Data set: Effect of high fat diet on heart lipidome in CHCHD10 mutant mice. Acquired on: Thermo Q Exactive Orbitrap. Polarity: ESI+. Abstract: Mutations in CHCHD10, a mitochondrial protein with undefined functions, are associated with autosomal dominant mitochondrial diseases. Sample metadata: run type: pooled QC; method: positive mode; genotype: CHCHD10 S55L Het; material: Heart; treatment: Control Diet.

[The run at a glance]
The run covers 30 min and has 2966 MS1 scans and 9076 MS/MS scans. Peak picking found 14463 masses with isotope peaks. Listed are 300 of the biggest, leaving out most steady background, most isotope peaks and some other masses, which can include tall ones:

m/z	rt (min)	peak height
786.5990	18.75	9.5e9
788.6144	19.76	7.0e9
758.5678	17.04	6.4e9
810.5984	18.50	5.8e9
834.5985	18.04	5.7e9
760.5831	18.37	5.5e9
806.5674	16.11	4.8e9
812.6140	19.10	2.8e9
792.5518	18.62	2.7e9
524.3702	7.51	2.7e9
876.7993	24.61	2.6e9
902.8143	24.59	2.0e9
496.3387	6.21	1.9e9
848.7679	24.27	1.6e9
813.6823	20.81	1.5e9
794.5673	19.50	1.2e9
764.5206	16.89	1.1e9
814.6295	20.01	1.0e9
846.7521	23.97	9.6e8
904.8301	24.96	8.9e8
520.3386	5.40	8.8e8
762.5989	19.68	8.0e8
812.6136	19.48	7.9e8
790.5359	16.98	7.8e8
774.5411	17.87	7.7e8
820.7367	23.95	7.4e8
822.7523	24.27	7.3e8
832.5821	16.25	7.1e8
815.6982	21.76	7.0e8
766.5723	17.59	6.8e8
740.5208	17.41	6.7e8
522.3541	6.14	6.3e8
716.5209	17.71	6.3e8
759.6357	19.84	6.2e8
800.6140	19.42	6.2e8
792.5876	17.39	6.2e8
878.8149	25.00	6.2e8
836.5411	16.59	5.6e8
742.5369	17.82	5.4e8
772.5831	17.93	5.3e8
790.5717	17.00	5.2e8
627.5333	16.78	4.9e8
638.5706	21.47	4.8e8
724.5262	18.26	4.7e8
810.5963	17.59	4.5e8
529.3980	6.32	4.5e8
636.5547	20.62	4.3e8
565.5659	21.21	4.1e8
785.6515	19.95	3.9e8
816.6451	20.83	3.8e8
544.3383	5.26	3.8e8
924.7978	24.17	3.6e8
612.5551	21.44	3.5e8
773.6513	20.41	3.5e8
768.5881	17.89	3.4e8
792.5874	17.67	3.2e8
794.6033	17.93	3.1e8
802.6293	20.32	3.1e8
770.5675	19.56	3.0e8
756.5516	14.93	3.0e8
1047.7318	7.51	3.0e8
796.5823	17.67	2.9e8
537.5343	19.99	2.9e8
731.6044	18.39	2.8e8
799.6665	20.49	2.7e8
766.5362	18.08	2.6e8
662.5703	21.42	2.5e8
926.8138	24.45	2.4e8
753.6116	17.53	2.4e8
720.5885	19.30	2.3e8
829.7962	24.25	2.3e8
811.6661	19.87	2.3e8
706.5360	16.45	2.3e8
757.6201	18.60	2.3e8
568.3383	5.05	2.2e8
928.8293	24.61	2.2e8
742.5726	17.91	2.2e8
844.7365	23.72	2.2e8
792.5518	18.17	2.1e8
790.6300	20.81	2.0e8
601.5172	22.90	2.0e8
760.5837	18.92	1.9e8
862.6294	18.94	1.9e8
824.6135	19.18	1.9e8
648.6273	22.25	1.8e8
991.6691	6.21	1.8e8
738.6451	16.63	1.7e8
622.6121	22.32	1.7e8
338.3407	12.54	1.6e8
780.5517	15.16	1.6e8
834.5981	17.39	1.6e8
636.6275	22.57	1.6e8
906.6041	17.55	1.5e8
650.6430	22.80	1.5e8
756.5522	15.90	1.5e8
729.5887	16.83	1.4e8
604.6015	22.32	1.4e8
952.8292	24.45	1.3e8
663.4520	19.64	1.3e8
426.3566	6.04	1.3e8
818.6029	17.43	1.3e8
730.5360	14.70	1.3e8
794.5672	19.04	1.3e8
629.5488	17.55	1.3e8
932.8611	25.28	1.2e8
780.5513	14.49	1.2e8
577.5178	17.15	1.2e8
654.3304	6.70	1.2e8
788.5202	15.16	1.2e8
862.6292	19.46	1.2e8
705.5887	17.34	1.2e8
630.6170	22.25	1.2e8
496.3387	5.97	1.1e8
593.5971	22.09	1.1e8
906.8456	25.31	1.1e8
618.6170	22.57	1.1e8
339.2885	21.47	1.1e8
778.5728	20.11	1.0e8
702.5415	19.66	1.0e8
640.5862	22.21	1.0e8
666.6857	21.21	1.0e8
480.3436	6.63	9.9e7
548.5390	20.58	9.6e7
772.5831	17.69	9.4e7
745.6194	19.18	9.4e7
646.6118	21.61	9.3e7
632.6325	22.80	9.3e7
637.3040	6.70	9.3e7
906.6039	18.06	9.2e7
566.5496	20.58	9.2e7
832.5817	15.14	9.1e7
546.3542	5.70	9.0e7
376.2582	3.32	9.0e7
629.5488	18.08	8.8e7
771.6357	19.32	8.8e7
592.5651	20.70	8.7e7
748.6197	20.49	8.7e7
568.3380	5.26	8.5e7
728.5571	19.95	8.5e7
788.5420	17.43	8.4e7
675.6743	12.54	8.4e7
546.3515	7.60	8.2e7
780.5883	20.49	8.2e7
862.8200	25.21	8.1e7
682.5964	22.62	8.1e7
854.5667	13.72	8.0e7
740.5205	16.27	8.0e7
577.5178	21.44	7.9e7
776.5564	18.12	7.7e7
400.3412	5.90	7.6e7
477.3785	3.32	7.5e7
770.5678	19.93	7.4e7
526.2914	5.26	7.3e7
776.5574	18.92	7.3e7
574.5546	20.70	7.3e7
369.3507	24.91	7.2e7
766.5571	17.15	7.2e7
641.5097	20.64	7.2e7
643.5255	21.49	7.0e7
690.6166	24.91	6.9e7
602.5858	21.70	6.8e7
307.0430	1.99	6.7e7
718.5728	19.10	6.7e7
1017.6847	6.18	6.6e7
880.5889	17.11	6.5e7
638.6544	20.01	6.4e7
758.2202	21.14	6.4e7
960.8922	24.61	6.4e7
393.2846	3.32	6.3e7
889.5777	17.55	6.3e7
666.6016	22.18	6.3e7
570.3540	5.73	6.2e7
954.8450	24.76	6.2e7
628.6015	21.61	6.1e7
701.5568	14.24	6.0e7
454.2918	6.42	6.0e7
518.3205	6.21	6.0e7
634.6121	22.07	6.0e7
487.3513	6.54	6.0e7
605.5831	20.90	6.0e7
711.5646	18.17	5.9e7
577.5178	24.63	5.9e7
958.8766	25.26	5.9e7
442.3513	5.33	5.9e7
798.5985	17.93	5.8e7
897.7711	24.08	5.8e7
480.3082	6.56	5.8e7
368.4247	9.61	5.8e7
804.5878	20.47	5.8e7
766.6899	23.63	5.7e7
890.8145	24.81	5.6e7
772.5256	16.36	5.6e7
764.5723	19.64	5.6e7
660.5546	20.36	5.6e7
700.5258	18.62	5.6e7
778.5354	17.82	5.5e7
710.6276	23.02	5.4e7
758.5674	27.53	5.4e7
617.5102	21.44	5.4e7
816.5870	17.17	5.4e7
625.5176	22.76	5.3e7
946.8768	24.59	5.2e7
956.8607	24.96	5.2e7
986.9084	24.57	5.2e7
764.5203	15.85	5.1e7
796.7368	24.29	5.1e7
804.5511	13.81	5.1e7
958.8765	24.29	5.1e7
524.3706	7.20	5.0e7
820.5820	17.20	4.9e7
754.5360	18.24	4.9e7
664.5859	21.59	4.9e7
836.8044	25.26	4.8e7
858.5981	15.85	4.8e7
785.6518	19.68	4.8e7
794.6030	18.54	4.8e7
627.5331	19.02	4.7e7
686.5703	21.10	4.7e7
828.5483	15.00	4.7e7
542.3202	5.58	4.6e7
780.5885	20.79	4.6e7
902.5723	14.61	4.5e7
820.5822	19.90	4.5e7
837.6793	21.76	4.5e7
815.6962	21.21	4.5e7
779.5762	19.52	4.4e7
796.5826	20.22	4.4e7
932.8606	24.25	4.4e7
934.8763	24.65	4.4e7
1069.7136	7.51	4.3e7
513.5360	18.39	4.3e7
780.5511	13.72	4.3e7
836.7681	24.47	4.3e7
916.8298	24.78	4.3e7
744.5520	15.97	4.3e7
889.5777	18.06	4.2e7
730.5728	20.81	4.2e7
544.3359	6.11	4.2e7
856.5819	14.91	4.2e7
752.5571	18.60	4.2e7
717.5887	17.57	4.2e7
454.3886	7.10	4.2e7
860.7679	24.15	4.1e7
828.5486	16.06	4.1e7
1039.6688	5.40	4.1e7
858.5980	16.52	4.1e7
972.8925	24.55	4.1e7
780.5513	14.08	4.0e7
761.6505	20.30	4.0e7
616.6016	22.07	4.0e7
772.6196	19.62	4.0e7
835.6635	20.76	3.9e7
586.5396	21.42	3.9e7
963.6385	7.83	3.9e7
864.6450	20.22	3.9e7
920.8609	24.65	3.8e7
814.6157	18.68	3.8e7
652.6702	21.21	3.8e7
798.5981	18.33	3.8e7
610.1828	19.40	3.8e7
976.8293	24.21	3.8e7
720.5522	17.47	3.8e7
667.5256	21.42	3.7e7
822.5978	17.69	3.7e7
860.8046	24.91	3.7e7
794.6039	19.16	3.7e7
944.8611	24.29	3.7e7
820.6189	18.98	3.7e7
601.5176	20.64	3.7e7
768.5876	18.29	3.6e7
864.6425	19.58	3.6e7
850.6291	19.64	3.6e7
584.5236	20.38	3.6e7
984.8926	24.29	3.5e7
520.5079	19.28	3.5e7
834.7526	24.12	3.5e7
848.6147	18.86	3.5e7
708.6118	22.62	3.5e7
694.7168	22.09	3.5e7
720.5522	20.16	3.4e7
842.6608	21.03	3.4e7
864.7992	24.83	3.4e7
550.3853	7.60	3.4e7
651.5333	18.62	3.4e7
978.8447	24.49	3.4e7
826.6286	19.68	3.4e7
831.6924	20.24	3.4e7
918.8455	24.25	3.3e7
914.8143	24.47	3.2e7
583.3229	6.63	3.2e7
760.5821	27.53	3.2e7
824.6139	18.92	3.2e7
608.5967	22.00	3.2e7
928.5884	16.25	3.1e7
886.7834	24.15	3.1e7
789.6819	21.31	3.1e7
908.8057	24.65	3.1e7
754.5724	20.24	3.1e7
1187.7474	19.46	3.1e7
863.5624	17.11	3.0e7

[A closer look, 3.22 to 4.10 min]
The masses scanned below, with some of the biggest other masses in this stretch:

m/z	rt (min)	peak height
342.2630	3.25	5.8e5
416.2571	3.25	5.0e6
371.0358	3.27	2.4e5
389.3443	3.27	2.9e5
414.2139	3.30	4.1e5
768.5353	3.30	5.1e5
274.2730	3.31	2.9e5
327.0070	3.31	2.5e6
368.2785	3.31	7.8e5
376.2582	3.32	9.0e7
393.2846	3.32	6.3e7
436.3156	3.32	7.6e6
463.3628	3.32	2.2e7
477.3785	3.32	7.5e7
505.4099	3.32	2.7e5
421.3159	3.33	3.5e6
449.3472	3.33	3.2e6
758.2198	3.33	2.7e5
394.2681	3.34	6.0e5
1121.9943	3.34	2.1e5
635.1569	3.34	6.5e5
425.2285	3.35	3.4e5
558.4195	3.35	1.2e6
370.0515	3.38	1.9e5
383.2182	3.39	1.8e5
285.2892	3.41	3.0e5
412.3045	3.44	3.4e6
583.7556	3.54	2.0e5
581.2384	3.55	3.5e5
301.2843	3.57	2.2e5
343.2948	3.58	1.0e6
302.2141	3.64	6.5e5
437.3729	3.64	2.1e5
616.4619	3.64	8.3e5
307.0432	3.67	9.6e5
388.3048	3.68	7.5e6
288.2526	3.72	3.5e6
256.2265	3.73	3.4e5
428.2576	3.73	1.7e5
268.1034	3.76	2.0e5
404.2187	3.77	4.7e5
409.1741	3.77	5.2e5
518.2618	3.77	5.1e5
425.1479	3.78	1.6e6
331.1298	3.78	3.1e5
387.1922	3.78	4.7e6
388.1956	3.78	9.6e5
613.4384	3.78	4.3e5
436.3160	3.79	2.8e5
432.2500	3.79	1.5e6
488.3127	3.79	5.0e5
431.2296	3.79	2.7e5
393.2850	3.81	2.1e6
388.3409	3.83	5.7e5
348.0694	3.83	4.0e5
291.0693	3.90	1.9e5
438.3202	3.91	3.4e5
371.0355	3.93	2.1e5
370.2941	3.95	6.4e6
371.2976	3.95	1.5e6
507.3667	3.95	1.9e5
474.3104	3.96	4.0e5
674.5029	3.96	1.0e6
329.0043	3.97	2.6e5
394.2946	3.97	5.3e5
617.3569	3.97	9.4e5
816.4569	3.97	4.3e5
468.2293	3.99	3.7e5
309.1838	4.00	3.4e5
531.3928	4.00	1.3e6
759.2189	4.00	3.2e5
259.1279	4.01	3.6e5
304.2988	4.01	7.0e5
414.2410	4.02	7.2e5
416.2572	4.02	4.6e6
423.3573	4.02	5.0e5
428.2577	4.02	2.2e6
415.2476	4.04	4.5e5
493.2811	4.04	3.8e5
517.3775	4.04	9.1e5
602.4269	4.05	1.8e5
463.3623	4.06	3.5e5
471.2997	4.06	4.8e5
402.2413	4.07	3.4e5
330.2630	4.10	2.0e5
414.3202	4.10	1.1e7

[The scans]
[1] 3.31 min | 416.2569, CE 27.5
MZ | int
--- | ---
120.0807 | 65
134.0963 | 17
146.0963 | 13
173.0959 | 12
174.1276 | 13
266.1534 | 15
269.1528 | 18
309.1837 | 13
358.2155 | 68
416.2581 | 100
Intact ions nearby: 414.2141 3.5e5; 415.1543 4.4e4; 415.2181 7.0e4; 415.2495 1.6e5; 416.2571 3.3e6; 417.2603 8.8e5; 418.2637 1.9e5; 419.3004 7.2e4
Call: Composition C28H34NO2+; not identified further. Likely class: Steroids and steroid derivatives.
Peaks: m/z 120.0807 C8H10N+; m/z 134.0963 C9H12N+; m/z 146.0963 C10H12N+; m/z 173.0959 C12H13O+; m/z 174.1276 C12H16N+; m/z 266.1534 C18H20NO+; m/z 269.1528 C18H21O2+; m/z 309.1837 C21H25O2+; m/z 358.2155 C25H28NO+; m/z 416.2581 C28H34NO2+ precursor

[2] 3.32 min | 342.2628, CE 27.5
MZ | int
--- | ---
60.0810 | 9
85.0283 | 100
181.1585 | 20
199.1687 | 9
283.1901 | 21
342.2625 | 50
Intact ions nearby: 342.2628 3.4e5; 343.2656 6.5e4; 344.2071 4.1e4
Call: acylcarnitine; CAR 12:1; C19H35NO4; [M+H]+.
Peaks: m/z 60.0810 C3H10N+; m/z 85.0283 C4H5O2+; m/z 181.1585 C12H21O+; m/z 199.1687 C12H23O2+; m/z 283.1901 C16H27O4+; m/z 342.2625 C19H36NO4+ precursor

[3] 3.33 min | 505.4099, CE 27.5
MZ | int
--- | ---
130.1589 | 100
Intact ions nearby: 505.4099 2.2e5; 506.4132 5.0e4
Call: By mass alone: 130.1589 C8H20N+. Formula candidates: C29H53N4O3+, score 0.72. If right, neutral C29H52N4O3, [M+H]+.

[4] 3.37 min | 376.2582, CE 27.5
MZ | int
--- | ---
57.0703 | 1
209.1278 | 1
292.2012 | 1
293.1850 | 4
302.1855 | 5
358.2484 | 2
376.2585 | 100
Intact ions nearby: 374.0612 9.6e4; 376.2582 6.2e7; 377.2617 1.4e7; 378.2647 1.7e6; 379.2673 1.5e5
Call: Composition C21H34N3O3+; not identified further. Likely class: Benzene and substituted derivatives.
Peaks: m/z 57.0703 C4H9+; m/z 209.1278 C11H17N2O2+; m/z 292.2012 C16H26N3O2+; m/z 293.1850 C16H25N2O3+; m/z 302.1855 C17H24N3O2+; m/z 358.2484 C21H32N3O2+; m/z 376.2585 C21H34N3O3+ precursor

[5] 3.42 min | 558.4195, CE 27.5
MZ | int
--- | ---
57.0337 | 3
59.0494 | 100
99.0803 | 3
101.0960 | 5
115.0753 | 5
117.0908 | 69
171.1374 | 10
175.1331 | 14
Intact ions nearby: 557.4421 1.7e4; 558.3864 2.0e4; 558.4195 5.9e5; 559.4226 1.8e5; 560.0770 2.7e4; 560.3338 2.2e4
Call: PPG (9), CC(O)COC(C)COC(C)COC(C)COC(C)COC(C)COC(C)COC(C)COC(C)CO; C27H56O10, [M+NH4]+. No standard was run. Likely class: Organooxygen compounds.
Peaks: m/z 59.0494 C3H7O+; m/z 101.0960 C6H13O+; m/z 115.0753 C6H11O2+; m/z 117.0908 C6H13O2+; m/z 171.1374 C10H19O2+; m/z 175.1331 C9H19O3+
Candidates for C27H56O10 [M+NH4]+, with the chance of each: PPG (9), CC(O)COC(C)COC(C)COC(C)COC(C)COC(C)COC(C)COC(C)COC(C)CO (0.96); not listed (0.04)

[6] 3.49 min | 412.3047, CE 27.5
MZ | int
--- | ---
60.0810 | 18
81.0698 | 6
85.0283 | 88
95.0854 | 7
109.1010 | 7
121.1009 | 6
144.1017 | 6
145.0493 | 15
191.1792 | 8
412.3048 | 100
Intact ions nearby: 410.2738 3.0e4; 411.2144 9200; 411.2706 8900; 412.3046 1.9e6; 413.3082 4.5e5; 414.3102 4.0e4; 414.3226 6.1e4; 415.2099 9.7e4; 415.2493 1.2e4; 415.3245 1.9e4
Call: [M+H]+ of CAR 16:2;O, C23H41NO5 (rule-based lipid annotation).
Peaks: m/z 60.0810 C3H10N+; m/z 81.0698 C6H9+; m/z 85.0283 C4H5O2+; m/z 95.0854 C7H11+; m/z 109.1010 C8H13+; m/z 121.1009 C9H13+; m/z 144.1017 C7H14NO2+; m/z 145.0493 C6H9O4+; m/z 191.1792 C14H23+; m/z 412.3048 C23H42NO5+ precursor

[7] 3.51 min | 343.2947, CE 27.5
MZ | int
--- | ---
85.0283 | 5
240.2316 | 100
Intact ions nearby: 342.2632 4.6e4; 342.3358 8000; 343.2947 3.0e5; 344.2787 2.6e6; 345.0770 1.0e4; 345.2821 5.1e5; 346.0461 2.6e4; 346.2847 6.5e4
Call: Composition C19H39N2O3+; not identified further. Likely class: Carboxylic acids and derivatives.
Peaks: m/z 85.0283 C4H5O2+; m/z 240.2316 C15H30NO+

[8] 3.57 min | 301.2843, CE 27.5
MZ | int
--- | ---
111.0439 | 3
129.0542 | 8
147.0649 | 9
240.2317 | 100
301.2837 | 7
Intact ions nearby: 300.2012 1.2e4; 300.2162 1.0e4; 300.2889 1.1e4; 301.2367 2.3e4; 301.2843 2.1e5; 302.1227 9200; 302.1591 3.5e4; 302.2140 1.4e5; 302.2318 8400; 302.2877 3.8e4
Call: Ion C17H37N2O2+, likely [M+H]+ of C17H36N2O2; structure open.
Peaks: m/z 240.2317 C15H30NO+; m/z 301.2837 C17H37N2O2+ precursor
Candidates for C17H36N2O2 [M+H]+, with the chance of each: lauramidopropyl dimethylamine oxide, CCCCCCCCCCCC(=O)NCCC[N+](C)(C)[O-] (0.43); N-[2-(2-hydroxyethylamino)ethyl]tridecanamide, CCCCCCCCCCCCC(=O)NCCNCCO (0.05); not listed (0.52)

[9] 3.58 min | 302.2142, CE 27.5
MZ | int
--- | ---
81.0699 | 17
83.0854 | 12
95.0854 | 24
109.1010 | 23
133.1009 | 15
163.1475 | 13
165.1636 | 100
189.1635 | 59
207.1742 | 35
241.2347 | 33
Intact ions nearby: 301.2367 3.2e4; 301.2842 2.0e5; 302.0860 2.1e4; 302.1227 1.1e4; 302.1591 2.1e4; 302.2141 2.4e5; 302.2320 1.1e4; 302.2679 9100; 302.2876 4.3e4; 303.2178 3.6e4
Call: Tentative composition C16H32NO2S+.
Peaks: m/z 81.0699 C6H9+; m/z 83.0854 C6H11+; m/z 95.0854 C7H11+; m/z 109.1010 C8H13+; m/z 133.1009 C10H13+; m/z 163.1475 C12H19+; m/z 165.1636 C12H21+; m/z 189.1635 C14H21+; m/z 207.1742 C14H23O+

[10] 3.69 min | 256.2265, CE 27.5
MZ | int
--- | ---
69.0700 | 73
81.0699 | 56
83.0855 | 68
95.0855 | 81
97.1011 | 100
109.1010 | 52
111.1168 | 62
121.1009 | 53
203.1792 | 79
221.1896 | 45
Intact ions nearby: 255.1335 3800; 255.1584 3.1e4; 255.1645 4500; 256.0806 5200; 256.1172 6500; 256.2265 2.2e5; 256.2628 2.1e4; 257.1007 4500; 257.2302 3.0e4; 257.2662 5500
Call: Composition C15H30NO2+; not identified further.
Peaks: m/z 69.0700 C5H9+; m/z 81.0699 C6H9+; m/z 83.0855 C6H11+; m/z 95.0855 C7H11+; m/z 97.1011 C7H13+; m/z 109.1010 C8H13+; m/z 111.1168 C8H15+; m/z 121.1009 C9H13+; m/z 203.1792 C15H23+; m/z 221.1896 C15H25O+

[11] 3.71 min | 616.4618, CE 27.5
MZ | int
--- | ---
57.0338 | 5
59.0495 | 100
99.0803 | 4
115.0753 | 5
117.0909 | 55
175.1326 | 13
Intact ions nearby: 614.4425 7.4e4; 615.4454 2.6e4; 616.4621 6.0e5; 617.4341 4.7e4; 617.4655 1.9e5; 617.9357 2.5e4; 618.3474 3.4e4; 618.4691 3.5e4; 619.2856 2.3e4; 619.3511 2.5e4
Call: [M+NH4]+ of C30H62O11, probably PPG (10), CC(O)COC(C)COC(C)COC(C)COC(C)COC(C)COC(C)COC(C)COC(C)COC(C)CO. Likely class: Organooxygen compounds.
Peaks: m/z 57.0338 C3H5O+; m/z 59.0495 C3H7O+; m/z 99.0803 C6H11O+; m/z 115.0753 C6H11O2+; m/z 117.0909 C6H13O2+; m/z 175.1326 C9H19O3+
Candidates for C30H62O11 [M+NH4]+, with the chance of each: PPG (10), CC(O)COC(C)COC(C)COC(C)COC(C)COC(C)COC(C)COC(C)COC(C)COC(C)CO (0.81); CC(O)COC(C)COC(C)COC(C)COC(C)COCC(C)OCC(C)OCC(C)OCC(C)OCC(C)O (0.06); not listed (0.13)

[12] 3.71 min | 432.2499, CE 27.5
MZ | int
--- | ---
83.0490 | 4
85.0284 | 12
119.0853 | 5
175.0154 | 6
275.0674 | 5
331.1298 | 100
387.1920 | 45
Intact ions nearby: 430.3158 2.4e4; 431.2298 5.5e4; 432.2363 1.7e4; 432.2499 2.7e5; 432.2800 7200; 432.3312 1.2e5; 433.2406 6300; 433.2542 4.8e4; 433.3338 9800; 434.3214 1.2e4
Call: Mass differences fit C2H7N to 387.1920. Formula candidates: C21H39NO6P+, score 0.81. If right, neutral C21H38NO6P, [M+H]+. Under C21H39NO6P+: fragments: 387.1920 C19H32O6P+, 331.1298 C15H24O6P+, 275.0674 C11H16O6P+, 175.0154 C6H8O4P+, 119.0853 C9H11+, 85.0284 C4H5O2+, 83.0490 C5H7O+.

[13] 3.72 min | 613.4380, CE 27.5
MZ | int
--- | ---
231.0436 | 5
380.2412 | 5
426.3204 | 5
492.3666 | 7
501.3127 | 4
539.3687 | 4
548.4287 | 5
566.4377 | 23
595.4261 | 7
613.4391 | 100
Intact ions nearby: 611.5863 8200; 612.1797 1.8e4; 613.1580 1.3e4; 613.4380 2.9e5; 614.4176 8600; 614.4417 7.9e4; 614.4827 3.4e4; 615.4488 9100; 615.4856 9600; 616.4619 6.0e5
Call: Formula candidates: C31H62N2NaO8+, score 0.23.

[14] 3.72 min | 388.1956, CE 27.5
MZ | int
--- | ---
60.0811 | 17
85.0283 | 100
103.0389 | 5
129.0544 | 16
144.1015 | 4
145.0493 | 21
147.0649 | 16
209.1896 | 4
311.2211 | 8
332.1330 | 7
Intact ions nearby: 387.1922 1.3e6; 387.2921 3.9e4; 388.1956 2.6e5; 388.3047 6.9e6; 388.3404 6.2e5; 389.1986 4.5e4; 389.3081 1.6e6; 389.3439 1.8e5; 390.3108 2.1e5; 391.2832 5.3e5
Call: Tentative composition C18H30NO8+. Likely class: Fatty Acyls. The spectrum may be mixed.
Peaks: m/z 60.0811 C3H10N+; m/z 85.0283 C4H5O2+; m/z 103.0389 C4H7O3+; m/z 129.0544 C6H9O3+; m/z 144.1015 C7H14NO2+; m/z 145.0493 C6H9O4+; m/z 147.0649 C6H11O4+; m/z 209.1896 C14H25O+; m/z 332.1330 C14H22NO8+

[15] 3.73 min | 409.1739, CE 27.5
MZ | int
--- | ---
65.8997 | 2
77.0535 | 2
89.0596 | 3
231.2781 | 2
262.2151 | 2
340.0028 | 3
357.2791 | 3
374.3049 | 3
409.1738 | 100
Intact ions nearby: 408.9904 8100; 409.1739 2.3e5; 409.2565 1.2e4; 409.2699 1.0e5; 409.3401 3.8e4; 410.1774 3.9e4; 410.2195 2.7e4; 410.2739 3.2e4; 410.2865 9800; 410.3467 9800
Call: Tentative composition C21H26N2NaO5+. This ion alone may not settle the call.

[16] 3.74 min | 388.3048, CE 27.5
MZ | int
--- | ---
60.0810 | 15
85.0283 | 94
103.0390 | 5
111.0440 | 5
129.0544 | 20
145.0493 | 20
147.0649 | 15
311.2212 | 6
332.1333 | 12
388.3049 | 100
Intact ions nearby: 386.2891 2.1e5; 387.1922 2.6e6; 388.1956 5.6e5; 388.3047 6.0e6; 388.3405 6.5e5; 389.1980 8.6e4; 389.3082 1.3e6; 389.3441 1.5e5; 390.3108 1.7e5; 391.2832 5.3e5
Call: CAR 14:0;O, C21H41NO5, [M+H]+; acylcarnitine by its class-specific fragments.
Peaks: m/z 60.0810 C3H10N+; m/z 85.0283 C4H5O2+; m/z 103.0390 C4H7O3+; m/z 111.0440 C6H7O2+; m/z 129.0544 C6H9O3+; m/z 145.0493 C6H9O4+; m/z 147.0649 C6H11O4+; m/z 311.2212 C18H31O4+; m/z 388.3049 C21H42NO5+ precursor

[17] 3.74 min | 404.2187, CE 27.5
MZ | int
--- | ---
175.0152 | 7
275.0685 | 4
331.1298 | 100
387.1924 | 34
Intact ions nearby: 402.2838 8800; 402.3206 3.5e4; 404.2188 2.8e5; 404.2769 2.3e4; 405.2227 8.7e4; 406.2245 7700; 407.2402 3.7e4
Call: Appears at about the same time as scan 15, and together they fit one molecule, C21H26N2O5, as [M+Na]+ there and [M+NH4]+ here. From this scan alone: Likely metal adduct ion.

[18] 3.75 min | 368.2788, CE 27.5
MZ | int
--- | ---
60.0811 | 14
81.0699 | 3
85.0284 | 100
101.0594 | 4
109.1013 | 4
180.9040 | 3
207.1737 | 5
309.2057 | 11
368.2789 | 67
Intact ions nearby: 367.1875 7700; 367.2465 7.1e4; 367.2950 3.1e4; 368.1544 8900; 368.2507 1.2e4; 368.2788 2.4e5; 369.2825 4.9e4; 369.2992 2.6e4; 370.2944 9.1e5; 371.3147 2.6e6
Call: Level 3: CAR 14:2 | C21H37NO4 | [M+H]+. The chain is known only by its carbons and double bonds.
Peaks: m/z 60.0811 C3H10N+; m/z 85.0284 C4H5O2+; m/z 207.1737 C14H23O+; m/z 309.2057 C18H29O4+; m/z 368.2789 C21H38NO4+ precursor

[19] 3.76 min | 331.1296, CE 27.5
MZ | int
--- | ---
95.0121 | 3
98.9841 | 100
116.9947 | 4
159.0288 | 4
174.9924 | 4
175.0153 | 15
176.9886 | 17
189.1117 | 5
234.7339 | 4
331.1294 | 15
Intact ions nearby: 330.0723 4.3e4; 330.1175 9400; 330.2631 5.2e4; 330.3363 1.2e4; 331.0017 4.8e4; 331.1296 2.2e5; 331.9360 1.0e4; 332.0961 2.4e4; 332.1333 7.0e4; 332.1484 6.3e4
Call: Formula candidates: C15H24O6P+, score 0.83. If right, neutral C15H23O6P, [M+H]+. Under C15H24O6P+: fragment formulas: 175.0153 C6H8O4P+, 98.9841 H4O4P+.

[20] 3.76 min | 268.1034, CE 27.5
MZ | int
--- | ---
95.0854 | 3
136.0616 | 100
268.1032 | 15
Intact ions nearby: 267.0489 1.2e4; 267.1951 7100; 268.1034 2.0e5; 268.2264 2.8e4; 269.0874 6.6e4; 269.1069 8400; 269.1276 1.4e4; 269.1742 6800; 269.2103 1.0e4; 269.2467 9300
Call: [M+H]+ of C10H13N5O4, probably Adenosine, Nc1ncnc2c1ncn2C1OC(CO)C(O)C1O. Likely class: Purine nucleosides.
Peaks: m/z 136.0616 C5H6N5+ protonated adenine; m/z 268.1032 C10H14N5O4+ precursor
Candidates for C10H13N5O4 [M+H]+, with the chance of each: Adenosine, Nc1ncnc2c1ncn2C1OC(CO)C(O)C1O (0.79); not listed (0.21)

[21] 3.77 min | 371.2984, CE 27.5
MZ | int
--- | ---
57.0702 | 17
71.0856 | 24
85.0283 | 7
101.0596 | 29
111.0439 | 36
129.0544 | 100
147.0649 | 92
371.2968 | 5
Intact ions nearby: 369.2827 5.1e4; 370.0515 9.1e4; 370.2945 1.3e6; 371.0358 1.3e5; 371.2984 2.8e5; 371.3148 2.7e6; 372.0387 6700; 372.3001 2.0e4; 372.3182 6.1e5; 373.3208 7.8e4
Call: A weak lead: CAR 14:1, C21H40NO4, [M]+. What was isolated is the M+1 isotope of that ion. The spectrum may be mixed.

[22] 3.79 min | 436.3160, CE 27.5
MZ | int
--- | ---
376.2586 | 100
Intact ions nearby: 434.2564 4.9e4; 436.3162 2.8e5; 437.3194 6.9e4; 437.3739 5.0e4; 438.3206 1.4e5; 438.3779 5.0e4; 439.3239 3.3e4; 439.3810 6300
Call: Formula candidates: C24H42N3O4+, score 0.39.

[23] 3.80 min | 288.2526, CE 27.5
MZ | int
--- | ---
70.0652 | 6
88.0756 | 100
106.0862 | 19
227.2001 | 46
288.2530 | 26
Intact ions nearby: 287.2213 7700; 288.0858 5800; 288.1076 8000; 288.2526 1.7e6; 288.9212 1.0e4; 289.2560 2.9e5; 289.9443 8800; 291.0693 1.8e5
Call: Lauryl diethanolamide, CCCCCCCCCCCC(=O)N(CCO)CCO or a close isomer (C16H33NO3, [M+H]+). Likely class: Fatty Acyls.
Peaks: m/z 70.0652 C4H8N+; m/z 88.0756 C4H10NO+; m/z 106.0862 C4H12NO2+; m/z 227.2001 C14H27O2+; m/z 288.2530 C16H34NO3+ precursor

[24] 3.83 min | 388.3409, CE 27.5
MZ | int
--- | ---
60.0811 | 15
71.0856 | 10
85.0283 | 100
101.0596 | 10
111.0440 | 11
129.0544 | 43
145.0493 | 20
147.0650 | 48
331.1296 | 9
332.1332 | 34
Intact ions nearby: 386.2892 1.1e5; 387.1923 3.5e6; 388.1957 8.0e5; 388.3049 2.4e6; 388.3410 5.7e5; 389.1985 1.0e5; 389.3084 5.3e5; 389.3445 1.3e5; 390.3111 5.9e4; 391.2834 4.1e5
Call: [M+NH4]+ of C22H42O4, probably Di(2-ethylhexyl) adipate, CCCCC(CC)COC(=O)CCCCC(=O)OCC(CC)CCCC. Likely class: Fatty Acyls. A better scan would help confirm this. The spectrum may be mixed.
Peaks: m/z 71.0856 C5H11+; m/z 85.0283 C4H5O2+; m/z 101.0596 C5H9O2+; m/z 111.0440 C6H7O2+; m/z 129.0544 C6H9O3+; m/z 145.0493 C6H9O4+; m/z 147.0650 C6H11O4+
Candidates for C22H42O4 [M+NH4]+, with the chance of each: Di(2-ethylhexyl) adipate, CCCCC(CC)COC(=O)CCCCC(=O)OCC(CC)CCCC (0.87); not listed (0.13)

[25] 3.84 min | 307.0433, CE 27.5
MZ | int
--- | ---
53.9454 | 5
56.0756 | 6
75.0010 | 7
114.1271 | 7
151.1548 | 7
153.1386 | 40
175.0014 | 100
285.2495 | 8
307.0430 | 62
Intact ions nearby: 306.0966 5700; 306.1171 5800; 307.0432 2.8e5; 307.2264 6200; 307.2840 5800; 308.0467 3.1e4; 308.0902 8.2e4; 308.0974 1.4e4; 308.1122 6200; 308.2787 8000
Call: Mass differences fit C5H8O4 to 175.0014.

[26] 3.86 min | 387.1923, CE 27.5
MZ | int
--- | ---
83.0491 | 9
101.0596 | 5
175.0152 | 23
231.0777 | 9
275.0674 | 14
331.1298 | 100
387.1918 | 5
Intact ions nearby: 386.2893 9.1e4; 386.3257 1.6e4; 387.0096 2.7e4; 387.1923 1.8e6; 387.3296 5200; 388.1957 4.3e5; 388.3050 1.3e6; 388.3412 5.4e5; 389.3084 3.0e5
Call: Comes out with scan 15, and the two masses fit one molecule, C21H26N2O5, as [M+Na]+ there and [M+H]+ here. The ion is then C21H27N2O5+.

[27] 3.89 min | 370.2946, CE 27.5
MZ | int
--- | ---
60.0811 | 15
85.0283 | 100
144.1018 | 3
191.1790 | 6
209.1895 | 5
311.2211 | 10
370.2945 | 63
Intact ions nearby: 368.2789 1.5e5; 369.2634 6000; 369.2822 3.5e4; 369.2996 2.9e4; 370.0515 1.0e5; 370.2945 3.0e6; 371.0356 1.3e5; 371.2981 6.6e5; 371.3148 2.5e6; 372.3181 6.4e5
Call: Ion C21H40NO4+, likely [M]+ of C21H40NO4; structure open. Likely class: Fatty Acyls.
Peaks: m/z 60.0811 C3H10N+; m/z 85.0283 C4H5O2+; m/z 191.1790 C14H23+; m/z 209.1895 C14H25O+; m/z 311.2211 C18H31O4+; m/z 370.2945 C21H40NO4+ precursor

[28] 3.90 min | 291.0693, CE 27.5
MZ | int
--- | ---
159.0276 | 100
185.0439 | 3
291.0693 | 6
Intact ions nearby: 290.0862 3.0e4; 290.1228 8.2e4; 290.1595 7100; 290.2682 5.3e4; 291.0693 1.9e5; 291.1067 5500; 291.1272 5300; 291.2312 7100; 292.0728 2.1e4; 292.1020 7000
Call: Mass differences fit C5H8O4 to 159.0276. Formula candidates: C10H12N4NaO5+, score 0.36.

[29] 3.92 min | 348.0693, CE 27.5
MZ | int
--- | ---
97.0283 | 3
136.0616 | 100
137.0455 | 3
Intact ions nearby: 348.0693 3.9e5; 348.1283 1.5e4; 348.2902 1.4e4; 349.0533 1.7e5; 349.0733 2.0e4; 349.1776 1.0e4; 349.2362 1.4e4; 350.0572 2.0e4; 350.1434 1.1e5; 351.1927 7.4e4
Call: [M+H]+ of C10H14N5O7P; a weak lead is adenosine 5'-monophosphate, Nc1ncnc2c1ncn2C1OC(COP(=O)(O)O)C(O)C1O or something close to it.
Peaks: m/z 136.0616 C5H6N5+
Candidates for C10H14N5O7P [M+H]+, with the chance of each: adenosine 5'-monophosphate, Nc1ncnc2c1ncn2C1OC(COP(=O)(O)O)C(O)C1O (0.41); 2'-Adenylic acid, Nc1ncnc2c1ncn2C1OC(CO)C(O)C1OP(=O)(O)O (0.06); 3'-AMP, Nc1ncnc2c1ncn2C1OC(CO)C(OP(=O)(O)O)C1O (0.04); Alpha-adenosine monophosphate, Nc1ncnc2ncn(C3OC(COP(=O)(O)O)C(O)C3O)c12 (0.03); not listed (0.46)

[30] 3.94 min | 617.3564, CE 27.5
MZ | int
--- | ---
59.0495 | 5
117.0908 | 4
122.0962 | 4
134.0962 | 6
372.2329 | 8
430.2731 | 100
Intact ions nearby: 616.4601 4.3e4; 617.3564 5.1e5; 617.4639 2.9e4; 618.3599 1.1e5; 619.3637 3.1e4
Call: By mass alone: 134.0962 C9H12N+, 59.0495 C3H7O+. Formula candidates: C37H49N2O6+, score 0.40.

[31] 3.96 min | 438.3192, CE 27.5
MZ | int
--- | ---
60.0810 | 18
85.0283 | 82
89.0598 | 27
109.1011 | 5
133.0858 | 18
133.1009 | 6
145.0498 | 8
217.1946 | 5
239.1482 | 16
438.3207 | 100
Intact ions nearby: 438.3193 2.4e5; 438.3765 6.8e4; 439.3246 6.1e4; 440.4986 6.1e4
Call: Level 3: CAR 18:3;O | C25H43NO5 | [M+H]+.
Peaks: m/z 60.0810 C3H10N+; m/z 85.0283 C4H5O2+; m/z 109.1011 C8H13+; m/z 133.1009 C10H13+; m/z 145.0498 C6H9O4+; m/z 217.1946 C16H25+; m/z 438.3207 C25H44NO5+ precursor

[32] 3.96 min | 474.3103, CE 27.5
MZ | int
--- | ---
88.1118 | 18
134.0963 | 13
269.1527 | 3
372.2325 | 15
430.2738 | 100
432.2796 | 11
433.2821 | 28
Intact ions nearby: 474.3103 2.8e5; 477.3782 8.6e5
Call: By mass alone: 134.0963 C9H12N+, 88.1118 C5H14N+. Formula candidates: C30H40N3O2+, score 0.42.

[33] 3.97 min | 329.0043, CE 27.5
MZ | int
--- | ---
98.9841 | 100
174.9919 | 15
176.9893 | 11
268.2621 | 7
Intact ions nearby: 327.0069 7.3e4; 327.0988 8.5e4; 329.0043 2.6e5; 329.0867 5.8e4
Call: Formula candidates: C6H11N4O8P2+, score 0.11.

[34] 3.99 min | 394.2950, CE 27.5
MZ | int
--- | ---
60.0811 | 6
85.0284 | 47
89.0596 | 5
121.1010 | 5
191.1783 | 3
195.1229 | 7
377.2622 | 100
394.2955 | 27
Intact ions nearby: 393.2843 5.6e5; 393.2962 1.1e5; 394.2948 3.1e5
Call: By mass alone: 121.1010 C9H13+, 89.0596 C4H9O2+, 85.0284 C4H5O2+, 60.0811 C3H10N+. Commonly read as 85.0284 (the acylcarnitine marker), though other structures fit.

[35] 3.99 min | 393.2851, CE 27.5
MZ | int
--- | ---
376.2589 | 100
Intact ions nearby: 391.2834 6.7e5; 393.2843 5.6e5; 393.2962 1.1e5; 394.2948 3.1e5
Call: Tentative composition C21H37N4O3+.
Peaks: m/z 376.2589 C21H34N3O3+

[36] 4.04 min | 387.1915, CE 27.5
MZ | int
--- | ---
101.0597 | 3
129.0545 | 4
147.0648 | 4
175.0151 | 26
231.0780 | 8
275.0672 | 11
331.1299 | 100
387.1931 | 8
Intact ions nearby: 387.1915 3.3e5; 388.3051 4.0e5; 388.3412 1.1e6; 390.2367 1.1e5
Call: This mass peaks at the same time as that of scan 15, and together they fit one molecule, C21H26N2O5, as [M+Na]+ there and [M+H]+ here. That would make the ion C21H27N2O5+.

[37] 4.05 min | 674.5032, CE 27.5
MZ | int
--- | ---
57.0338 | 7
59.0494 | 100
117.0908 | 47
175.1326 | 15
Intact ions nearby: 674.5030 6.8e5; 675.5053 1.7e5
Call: PPG (11), CC(O)COC(C)COC(C)COC(C)COC(C)COC(C)COC(C)COC(C)COC(C)COC(C)COC(C)CO; C33H68O12, [M+NH4]+. No standard was run. Likely class: Organooxygen compounds.
Peaks: m/z 57.0338 C3H5O+; m/z 59.0494 C3H7O+; m/z 117.0908 C6H13O2+; m/z 175.1326 C9H19O3+
Candidates for C33H68O12 [M+NH4]+, with the chance of each: PPG (11), CC(O)COC(C)COC(C)COC(C)COC(C)COC(C)COC(C)COC(C)COC(C)COC(C)COC(C)CO (0.94); not listed (0.06)

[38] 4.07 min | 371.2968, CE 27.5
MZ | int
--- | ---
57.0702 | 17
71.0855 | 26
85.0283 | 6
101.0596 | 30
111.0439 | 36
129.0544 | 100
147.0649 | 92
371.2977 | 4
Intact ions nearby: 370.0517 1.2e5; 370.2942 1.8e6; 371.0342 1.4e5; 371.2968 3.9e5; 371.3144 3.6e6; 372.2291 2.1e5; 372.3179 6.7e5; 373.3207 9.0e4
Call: A weak lead: CAR 14:1, C21H40NO4, [M]+. What was isolated is the M+1 isotope of that ion. The spectrum may be mixed.

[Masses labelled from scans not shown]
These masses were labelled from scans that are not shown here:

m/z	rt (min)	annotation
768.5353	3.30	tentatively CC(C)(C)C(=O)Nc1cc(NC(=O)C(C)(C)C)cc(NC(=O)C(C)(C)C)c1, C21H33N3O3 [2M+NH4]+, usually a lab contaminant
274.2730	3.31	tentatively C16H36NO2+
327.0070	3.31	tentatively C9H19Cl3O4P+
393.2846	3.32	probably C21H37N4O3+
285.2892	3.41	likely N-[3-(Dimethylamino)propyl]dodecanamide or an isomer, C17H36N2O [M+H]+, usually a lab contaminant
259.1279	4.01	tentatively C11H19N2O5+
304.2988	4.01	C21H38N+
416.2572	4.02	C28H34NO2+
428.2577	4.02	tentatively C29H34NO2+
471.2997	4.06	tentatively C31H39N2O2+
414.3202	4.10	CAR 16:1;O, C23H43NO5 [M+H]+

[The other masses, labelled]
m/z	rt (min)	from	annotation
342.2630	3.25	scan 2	CAR 12:1, C19H35NO4 [M+H]+
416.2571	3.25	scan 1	C28H34NO2+
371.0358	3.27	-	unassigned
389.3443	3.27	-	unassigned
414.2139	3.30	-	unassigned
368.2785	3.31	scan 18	CAR 14:2, C21H37NO4 [M+H]+
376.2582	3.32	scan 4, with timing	probably [M+H]+ of the molecule that gives 768.5353 (C21H33N3O3), usually a lab contaminant
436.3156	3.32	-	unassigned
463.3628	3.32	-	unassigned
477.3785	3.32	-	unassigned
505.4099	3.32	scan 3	unassigned
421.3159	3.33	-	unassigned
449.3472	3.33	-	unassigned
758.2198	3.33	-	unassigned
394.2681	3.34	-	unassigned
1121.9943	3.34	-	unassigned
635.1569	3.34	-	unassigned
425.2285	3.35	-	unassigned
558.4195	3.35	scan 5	PPG (9), C27H56O10 [M+NH4]+, usually a lab contaminant
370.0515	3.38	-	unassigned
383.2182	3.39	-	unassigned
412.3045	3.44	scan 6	CAR 16:2;O, C23H41NO5 [M+H]+
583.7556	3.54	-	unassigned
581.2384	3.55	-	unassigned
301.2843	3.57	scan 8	probably C17H36N2O2 [M+H]+
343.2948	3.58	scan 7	C19H39N2O3+
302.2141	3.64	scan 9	tentatively C16H32NO2S+
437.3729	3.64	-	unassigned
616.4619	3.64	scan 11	likely PPG (10), C30H62O11 [M+NH4]+, usually a lab contaminant
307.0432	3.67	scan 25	unassigned
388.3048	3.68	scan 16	CAR 14:0;O, C21H41NO5 [M+H]+
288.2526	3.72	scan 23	Lauryl diethanolamide or an isomer, C16H33NO3 [M+H]+, usually a lab contaminant
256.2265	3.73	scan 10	C15H30NO2+
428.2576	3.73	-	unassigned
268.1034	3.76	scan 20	likely Adenosine, C10H13N5O4 [M+H]+
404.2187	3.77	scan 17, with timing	probably [M+NH4]+ of the molecule that gives 387.1922 (tentatively C21H26N2O5)
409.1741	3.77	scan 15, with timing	probably [M+Na]+ of the molecule that gives 387.1922 (tentatively C21H26N2O5)
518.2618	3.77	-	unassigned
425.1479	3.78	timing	probably [M+K]+ of the molecule that gives 387.1922 (tentatively C21H26N2O5)
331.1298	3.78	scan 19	unassigned
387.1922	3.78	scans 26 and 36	tentatively C21H27N2O5+, which with 409.1741, 404.2187 and 425.1479 fits [M+H]+ of C21H26N2O5
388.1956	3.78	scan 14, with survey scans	probably an isotope peak of 387.1922, and not the ion that its scan alone suggests
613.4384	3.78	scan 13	unassigned
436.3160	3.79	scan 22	unassigned
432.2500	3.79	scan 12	unassigned
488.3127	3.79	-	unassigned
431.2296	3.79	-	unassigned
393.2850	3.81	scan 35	tentatively C21H37N4O3+
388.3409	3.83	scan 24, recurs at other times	likely Di(2-ethylhexyl) adipate, C22H42O4 [M+NH4]+ (the spectrum may be mixed), usually a lab contaminant (perhaps background, or a peak's tail)
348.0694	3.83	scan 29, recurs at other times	tentatively adenosine 5'-monophosphate or an isomer, C10H14N5O7P [M+H]+ (perhaps background, or a peak's tail)
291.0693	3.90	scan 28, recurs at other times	unassigned (perhaps background, or a peak's tail)
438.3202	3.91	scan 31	CAR 18:3;O, C25H43NO5 [M+H]+
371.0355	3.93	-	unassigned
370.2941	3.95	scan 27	probably C21H40NO4 [M]+
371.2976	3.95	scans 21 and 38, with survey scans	probably an isotope peak of 370.2941
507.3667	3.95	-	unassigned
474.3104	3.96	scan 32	unassigned
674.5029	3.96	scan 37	PPG (11), C33H68O12 [M+NH4]+, usually a lab contaminant
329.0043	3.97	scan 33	unassigned
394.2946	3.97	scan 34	unassigned
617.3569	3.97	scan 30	unassigned
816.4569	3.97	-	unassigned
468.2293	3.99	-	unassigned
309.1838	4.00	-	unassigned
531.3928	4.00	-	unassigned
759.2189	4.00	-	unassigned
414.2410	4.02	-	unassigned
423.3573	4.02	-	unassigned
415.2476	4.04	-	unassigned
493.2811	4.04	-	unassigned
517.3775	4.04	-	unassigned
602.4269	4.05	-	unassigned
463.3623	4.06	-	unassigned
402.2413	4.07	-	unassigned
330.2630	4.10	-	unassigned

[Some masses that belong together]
- At 3.30 min, 2 masses probably come from one molecule, tentatively CC(C)(C)C(=O)Nc1cc(NC(=O)C(C)(C)C)cc(NC(=O)C(C)(C)C)c1 (C21H33N3O3), usually a lab contaminant: 768.5353 [2M+NH4]+ and 376.2582 [M+H]+.
- At 3.78 min, 4 masses probably come from one molecule, C21H26N2O5: 387.1922 [M+H]+, 409.1741 [M+Na]+, 404.2187 [M+NH4]+ and 425.1479 [M+K]+.